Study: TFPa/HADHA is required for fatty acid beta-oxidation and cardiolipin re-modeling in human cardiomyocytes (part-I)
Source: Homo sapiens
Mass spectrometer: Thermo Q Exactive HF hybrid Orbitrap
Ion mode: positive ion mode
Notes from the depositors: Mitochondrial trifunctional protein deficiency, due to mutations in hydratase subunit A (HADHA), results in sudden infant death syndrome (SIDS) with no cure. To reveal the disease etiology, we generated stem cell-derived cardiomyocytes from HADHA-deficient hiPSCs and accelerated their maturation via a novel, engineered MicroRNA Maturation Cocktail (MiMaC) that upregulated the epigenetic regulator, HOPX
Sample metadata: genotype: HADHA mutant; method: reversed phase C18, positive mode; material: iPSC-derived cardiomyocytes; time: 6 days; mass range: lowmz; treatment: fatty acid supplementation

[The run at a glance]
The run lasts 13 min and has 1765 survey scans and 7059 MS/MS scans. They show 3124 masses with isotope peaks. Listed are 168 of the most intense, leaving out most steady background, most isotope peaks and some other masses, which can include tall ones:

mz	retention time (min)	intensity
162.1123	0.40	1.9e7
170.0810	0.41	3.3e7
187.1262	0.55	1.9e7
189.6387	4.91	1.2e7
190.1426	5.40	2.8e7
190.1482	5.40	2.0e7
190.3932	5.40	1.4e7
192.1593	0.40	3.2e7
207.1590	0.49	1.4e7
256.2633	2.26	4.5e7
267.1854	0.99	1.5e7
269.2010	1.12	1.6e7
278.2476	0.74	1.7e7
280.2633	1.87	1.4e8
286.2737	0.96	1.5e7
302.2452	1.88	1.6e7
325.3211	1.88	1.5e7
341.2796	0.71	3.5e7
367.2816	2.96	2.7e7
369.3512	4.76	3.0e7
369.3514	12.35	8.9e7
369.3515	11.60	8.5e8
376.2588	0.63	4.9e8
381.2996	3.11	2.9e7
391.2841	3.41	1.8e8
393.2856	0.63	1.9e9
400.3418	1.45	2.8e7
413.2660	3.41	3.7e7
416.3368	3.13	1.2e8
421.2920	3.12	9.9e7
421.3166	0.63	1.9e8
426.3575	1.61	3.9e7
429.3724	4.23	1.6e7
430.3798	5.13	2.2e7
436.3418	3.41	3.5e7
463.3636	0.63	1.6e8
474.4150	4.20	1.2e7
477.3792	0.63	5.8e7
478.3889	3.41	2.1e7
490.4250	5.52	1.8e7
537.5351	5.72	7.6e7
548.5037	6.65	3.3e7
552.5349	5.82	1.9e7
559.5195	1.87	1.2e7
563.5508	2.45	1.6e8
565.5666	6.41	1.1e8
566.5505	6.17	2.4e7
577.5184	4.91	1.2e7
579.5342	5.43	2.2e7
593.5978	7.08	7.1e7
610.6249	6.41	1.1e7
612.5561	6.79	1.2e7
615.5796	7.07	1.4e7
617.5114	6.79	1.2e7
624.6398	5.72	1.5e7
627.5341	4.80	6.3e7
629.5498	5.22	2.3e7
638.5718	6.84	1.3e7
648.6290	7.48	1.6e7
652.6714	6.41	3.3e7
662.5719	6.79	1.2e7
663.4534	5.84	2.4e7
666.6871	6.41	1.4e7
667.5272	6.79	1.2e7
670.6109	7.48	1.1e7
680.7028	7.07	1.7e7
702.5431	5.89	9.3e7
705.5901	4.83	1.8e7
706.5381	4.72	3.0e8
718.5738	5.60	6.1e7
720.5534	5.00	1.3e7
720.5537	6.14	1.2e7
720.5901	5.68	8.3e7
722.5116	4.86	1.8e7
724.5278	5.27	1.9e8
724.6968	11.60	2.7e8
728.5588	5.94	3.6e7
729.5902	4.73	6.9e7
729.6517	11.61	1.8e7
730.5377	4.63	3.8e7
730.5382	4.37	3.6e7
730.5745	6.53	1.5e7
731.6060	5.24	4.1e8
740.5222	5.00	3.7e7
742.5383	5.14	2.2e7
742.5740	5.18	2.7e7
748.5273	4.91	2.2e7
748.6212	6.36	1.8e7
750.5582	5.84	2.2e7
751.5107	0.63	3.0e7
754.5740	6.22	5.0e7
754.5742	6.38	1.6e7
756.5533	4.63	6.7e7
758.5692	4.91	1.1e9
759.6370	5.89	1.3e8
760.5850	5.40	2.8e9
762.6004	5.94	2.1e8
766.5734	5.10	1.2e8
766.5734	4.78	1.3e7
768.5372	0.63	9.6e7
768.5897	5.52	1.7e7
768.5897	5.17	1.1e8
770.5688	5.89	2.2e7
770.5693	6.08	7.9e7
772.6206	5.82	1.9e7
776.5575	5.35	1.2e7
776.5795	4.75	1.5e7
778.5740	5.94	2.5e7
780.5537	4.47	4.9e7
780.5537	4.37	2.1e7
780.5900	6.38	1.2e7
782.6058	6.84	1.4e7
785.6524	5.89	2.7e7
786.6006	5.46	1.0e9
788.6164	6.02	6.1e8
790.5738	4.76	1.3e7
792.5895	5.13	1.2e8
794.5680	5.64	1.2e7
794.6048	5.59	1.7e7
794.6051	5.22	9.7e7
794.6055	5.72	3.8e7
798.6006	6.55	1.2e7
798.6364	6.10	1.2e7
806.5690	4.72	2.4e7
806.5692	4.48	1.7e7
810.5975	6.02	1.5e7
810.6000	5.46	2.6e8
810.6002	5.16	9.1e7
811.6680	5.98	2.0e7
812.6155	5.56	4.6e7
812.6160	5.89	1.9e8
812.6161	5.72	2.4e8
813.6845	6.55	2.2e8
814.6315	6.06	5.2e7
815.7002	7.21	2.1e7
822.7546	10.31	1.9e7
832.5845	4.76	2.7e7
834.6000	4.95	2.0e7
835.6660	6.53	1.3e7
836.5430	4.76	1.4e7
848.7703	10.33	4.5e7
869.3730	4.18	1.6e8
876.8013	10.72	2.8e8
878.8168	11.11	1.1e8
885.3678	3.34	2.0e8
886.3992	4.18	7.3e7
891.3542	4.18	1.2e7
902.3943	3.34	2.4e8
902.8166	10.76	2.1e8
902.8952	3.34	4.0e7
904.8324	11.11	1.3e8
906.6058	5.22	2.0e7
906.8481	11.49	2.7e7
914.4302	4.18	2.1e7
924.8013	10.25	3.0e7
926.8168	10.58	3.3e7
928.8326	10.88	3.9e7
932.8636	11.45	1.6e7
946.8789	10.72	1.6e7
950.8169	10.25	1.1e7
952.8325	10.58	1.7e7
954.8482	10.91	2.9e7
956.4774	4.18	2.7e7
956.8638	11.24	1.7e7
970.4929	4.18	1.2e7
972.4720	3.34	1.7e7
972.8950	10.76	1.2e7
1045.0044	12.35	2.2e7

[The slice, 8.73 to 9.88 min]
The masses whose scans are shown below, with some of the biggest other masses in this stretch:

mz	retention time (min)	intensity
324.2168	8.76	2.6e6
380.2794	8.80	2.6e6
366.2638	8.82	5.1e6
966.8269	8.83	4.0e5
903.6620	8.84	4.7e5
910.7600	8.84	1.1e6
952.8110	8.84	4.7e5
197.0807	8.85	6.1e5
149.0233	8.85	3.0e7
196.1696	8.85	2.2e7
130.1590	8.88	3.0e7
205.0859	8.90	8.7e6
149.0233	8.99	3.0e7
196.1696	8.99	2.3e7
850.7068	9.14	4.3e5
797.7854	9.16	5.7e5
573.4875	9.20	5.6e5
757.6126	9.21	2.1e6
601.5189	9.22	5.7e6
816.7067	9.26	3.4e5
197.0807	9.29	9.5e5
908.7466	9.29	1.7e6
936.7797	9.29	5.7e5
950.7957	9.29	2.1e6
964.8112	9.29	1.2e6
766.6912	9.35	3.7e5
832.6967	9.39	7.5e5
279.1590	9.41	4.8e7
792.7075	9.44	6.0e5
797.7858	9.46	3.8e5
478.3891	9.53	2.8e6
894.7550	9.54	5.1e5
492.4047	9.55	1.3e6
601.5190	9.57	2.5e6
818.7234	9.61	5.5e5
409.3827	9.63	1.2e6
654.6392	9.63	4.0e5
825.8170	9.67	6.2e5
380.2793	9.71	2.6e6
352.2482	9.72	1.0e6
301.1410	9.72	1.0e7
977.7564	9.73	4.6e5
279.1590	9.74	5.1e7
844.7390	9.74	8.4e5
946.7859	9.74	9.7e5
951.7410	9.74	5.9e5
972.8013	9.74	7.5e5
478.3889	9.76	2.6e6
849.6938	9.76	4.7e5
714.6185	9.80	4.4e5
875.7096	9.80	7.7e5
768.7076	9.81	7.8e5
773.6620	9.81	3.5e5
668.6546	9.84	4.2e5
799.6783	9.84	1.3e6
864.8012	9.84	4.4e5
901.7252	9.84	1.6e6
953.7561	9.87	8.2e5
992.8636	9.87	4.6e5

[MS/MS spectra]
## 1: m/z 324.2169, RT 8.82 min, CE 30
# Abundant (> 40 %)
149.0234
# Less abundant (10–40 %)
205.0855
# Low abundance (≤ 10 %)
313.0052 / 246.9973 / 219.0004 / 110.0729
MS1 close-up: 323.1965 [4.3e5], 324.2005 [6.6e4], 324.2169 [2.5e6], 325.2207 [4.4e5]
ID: Ion formula C18H30NO4+; adduct and structure open. Likely class: Benzene and substituted derivatives.
Fragment ions:
149.0234 C8H5O3+

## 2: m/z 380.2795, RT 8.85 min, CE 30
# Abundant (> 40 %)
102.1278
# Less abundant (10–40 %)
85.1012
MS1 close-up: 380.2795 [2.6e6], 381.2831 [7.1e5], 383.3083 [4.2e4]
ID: Ion formula C22H38NO4+; adduct and structure open.
Fragment ions:
102.1278 C6H16N+
85.1012 C6H13+

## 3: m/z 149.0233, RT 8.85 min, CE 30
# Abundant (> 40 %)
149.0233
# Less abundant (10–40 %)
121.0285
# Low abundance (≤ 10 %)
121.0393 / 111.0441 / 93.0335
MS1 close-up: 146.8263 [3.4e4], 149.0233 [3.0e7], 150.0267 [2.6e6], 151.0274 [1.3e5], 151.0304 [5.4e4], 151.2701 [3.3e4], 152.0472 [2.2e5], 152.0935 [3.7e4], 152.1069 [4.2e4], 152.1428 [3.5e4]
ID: Ion formula C8H5O3+; adduct and structure open.
Fragment ions:
149.0233 C8H5O3+ precursor
121.0285 C7H5O2+ (CO lost)
93.0335 C6H5O+ (C2O2 lost)

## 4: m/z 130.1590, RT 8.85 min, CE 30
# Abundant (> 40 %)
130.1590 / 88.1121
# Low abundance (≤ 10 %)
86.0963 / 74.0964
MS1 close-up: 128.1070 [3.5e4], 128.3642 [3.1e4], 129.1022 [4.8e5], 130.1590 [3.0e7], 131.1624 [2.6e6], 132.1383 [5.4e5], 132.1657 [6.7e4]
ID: Ion formula C8H20N+; adduct and structure open. Likely class: Organonitrogen compounds.
Fragment ions:
130.1590 C8H20N+ precursor
88.1121 C5H14N+ (C3H6 lost)
74.0964 C4H12N+ (C4H8 lost)

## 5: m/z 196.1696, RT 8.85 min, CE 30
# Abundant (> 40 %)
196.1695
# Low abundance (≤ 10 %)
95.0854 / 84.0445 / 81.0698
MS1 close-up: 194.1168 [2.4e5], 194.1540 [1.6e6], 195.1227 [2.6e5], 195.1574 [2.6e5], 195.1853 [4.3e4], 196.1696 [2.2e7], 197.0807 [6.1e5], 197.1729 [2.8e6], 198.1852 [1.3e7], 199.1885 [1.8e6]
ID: Ion formula C12H22NO+; adduct and structure open.
Fragment ions:
196.1695 C12H22NO+ precursor
95.0854 C7H11+
84.0445 C4H6NO+
81.0698 C6H9+

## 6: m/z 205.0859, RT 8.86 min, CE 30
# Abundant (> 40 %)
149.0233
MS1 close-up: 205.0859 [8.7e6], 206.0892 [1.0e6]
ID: Ion formula C12H13O3+; adduct and structure open.
Fragment ions:
149.0233 C8H5O3+ (C4H8 lost)

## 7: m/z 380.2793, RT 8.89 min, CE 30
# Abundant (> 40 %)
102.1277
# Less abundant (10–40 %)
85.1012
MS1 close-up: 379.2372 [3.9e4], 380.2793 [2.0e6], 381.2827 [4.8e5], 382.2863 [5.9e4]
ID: Ion formula C22H38NO4+; adduct and structure open.
Fragment ions:
102.1277 C6H16N+
85.1012 C6H13+

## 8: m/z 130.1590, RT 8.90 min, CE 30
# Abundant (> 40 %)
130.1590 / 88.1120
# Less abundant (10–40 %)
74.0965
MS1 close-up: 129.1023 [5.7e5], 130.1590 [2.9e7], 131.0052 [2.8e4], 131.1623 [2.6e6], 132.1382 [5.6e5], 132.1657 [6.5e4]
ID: Ion formula C8H20N+; adduct and structure open. Likely class: Organonitrogen compounds.
Fragment ions:
130.1590 C8H20N+ precursor
88.1120 C5H14N+ (C3H6 lost)
74.0965 C4H12N+ (C4H8 lost)

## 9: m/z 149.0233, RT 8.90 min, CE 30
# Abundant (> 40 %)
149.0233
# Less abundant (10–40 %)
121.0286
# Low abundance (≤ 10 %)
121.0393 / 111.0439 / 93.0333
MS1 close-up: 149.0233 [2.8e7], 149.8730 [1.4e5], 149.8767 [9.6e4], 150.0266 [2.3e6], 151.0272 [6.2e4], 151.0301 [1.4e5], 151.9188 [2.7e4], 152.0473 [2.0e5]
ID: Ion formula C8H5O3+; adduct and structure open.
Fragment ions:
149.0233 C8H5O3+ precursor
121.0286 C7H5O2+ (CO lost)
93.0333 C6H5O+ (C2O2 lost)

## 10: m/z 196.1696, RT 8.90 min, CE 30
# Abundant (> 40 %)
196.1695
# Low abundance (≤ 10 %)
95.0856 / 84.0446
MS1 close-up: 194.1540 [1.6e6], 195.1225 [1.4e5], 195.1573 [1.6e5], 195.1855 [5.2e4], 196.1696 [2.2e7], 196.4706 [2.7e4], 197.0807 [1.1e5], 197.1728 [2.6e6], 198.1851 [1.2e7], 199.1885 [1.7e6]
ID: Ion formula C12H22NO+; adduct and structure open.
Fragment ions:
196.1695 C12H22NO+ precursor
95.0856 C7H11+
84.0446 C4H6NO+

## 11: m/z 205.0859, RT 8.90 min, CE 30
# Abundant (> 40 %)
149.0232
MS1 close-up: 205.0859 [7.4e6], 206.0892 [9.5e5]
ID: Ion formula C12H13O3+; adduct and structure open.
Fragment ions:
149.0232 C8H5O3+ (C4H8 lost)

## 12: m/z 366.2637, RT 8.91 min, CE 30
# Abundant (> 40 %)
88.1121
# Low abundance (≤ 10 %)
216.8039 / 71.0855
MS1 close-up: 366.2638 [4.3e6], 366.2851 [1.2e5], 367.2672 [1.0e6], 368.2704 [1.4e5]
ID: Ion formula C21H36NO4+; adduct and structure open.
Fragment ions:
88.1121 C5H14N+
71.0855 C5H11+

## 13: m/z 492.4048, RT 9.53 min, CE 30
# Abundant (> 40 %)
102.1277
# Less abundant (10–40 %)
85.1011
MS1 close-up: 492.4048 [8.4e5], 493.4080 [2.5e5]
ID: Ion formula probably C30H54NO4+.
Fragment ions:
102.1277 C6H16N+
85.1011 C6H13+

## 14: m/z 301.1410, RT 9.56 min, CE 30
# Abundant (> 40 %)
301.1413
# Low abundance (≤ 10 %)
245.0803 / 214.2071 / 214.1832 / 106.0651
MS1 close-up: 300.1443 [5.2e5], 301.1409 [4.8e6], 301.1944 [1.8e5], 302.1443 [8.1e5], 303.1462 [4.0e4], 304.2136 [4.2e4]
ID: Ion formula C16H22NaO4+; adduct and structure open. This ion alone may not settle the call.

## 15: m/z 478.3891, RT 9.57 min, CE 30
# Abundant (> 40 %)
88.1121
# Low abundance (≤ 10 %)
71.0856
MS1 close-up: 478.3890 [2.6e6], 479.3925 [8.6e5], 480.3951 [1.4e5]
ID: Ion formula probably C29H52NO4+.
Fragment ions:
88.1121 C5H14N+

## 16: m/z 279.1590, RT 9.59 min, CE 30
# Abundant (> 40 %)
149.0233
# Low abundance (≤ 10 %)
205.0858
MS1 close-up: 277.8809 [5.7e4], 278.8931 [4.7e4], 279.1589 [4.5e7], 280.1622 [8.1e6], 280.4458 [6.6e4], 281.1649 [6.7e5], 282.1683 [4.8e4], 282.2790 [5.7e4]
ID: [M+H]+ of C16H22O4; a weak lead is Dibutyl phthalate, CCCCOC(=O)c1ccccc1C(=O)OCCCC or something close to it. Likely class: Benzene and substituted derivatives.
Fragment ions:
149.0233 C8H5O3+
Ranked candidates for C16H22O4 [M+H]+:
Dibutyl phthalate, CCCCOC(=O)c1ccccc1C(=O)OCCCC (44%)
Diisobutyl phthalate, CC(C)COC(=O)c1ccccc1C(=O)OCC(C)C (7%)
Octyl hydrogen phthalate, CCCCCCCCOC(=O)c1ccccc1C(=O)O (5%)
other (44%)

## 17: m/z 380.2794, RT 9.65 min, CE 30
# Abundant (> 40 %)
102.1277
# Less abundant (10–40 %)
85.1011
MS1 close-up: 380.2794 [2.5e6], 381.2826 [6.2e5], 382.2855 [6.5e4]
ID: Ion formula probably C22H38NO4+.
Fragment ions:
102.1277 C6H16N+
85.1011 C6H13+

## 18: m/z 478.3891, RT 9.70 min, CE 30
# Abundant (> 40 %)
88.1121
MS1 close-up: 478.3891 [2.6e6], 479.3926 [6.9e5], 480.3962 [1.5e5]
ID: Ion formula probably C29H52NO4+.
Fragment ions:
88.1121 C5H14N+

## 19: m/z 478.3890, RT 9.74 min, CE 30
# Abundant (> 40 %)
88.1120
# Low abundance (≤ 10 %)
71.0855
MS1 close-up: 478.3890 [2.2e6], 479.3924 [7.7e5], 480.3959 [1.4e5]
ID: Ion formula probably C29H52NO4+.
Fragment ions:
88.1120 C5H14N+

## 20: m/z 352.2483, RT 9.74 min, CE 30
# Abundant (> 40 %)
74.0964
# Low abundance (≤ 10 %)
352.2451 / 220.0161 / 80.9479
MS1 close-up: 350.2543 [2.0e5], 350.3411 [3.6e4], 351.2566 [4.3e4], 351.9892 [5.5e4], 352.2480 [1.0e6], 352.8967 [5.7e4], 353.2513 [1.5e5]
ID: Ion formula probably C20H34NO4+.
Fragment ions:
352.2451 C20H34NO4+ precursor
74.0964 C4H12N+

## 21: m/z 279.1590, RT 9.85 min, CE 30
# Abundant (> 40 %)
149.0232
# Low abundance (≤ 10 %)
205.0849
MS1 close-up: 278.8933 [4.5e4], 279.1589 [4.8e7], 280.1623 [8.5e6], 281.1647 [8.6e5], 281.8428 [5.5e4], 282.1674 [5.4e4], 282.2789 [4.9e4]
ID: [M+H]+ of C16H22O4; a weak lead is Dibutyl phthalate, CCCCOC(=O)c1ccccc1C(=O)OCCCC or something close to it. Likely class: Benzene and substituted derivatives.
Fragment ions:
149.0232 C8H5O3+
Ranked candidates for C16H22O4 [M+H]+:
Dibutyl phthalate, CCCCOC(=O)c1ccccc1C(=O)OCCCC (44%)
Diisobutyl phthalate, CC(C)COC(=O)c1ccccc1C(=O)OCC(C)C (6%)
Octyl hydrogen phthalate, CCCCCCCCOC(=O)c1ccccc1C(=O)O (5%)
other (45%)

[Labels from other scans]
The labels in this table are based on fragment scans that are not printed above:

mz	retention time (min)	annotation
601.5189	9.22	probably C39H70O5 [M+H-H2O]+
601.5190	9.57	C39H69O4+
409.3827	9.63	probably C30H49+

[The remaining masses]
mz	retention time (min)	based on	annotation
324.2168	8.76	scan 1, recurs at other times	C18H30NO4+ (perhaps background, or a peak's tail)
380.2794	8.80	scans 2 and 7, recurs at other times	C22H38NO4+ (perhaps background, or a peak's tail)
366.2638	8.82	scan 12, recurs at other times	C21H36NO4+ (perhaps background, or a peak's tail)
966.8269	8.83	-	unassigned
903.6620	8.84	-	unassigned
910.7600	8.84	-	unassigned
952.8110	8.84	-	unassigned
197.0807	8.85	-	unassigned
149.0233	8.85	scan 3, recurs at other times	C8H5O3+ (perhaps background, or a peak's tail)
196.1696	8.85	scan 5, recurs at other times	C12H22NO+ (perhaps background, or a peak's tail)
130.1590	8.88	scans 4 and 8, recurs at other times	C8H20N+ (perhaps background, or a peak's tail)
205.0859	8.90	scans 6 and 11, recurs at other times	C12H13O3+ (perhaps background, or a peak's tail)
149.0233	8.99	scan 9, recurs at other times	C8H5O3+ (perhaps background, or a peak's tail)
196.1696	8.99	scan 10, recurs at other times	C12H22NO+ (perhaps background, or a peak's tail)
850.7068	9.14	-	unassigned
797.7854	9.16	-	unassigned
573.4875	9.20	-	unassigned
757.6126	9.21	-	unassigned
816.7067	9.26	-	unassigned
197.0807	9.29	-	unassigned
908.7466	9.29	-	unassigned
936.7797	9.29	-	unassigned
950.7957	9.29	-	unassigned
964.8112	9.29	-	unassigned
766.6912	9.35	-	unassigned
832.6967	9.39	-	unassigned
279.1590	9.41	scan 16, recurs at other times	tentatively Dibutyl phthalate or an isomer, C16H22O4 [M+H]+, usually a lab contaminant (perhaps background, or a peak's tail)
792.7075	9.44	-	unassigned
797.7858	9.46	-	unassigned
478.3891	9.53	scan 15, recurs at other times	tentatively C29H52NO4+ (perhaps background, or a peak's tail)
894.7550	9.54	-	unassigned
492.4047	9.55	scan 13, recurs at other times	tentatively C30H54NO4+ (perhaps background, or a peak's tail)
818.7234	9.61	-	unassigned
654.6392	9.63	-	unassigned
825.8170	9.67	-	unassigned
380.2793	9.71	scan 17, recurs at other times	tentatively C22H38NO4+ (perhaps background, or a peak's tail)
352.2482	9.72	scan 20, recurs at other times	tentatively C20H34NO4+ (perhaps background, or a peak's tail)
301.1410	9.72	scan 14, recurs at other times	probably C16H22NaO4+ (perhaps background, or a peak's tail)
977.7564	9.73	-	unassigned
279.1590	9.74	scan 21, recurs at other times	tentatively Dibutyl phthalate or an isomer, C16H22O4 [M+H]+, usually a lab contaminant (perhaps background, or a peak's tail)
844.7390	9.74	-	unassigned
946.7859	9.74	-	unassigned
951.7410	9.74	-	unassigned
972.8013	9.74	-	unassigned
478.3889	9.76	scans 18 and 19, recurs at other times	tentatively C29H52NO4+ (perhaps background, or a peak's tail)
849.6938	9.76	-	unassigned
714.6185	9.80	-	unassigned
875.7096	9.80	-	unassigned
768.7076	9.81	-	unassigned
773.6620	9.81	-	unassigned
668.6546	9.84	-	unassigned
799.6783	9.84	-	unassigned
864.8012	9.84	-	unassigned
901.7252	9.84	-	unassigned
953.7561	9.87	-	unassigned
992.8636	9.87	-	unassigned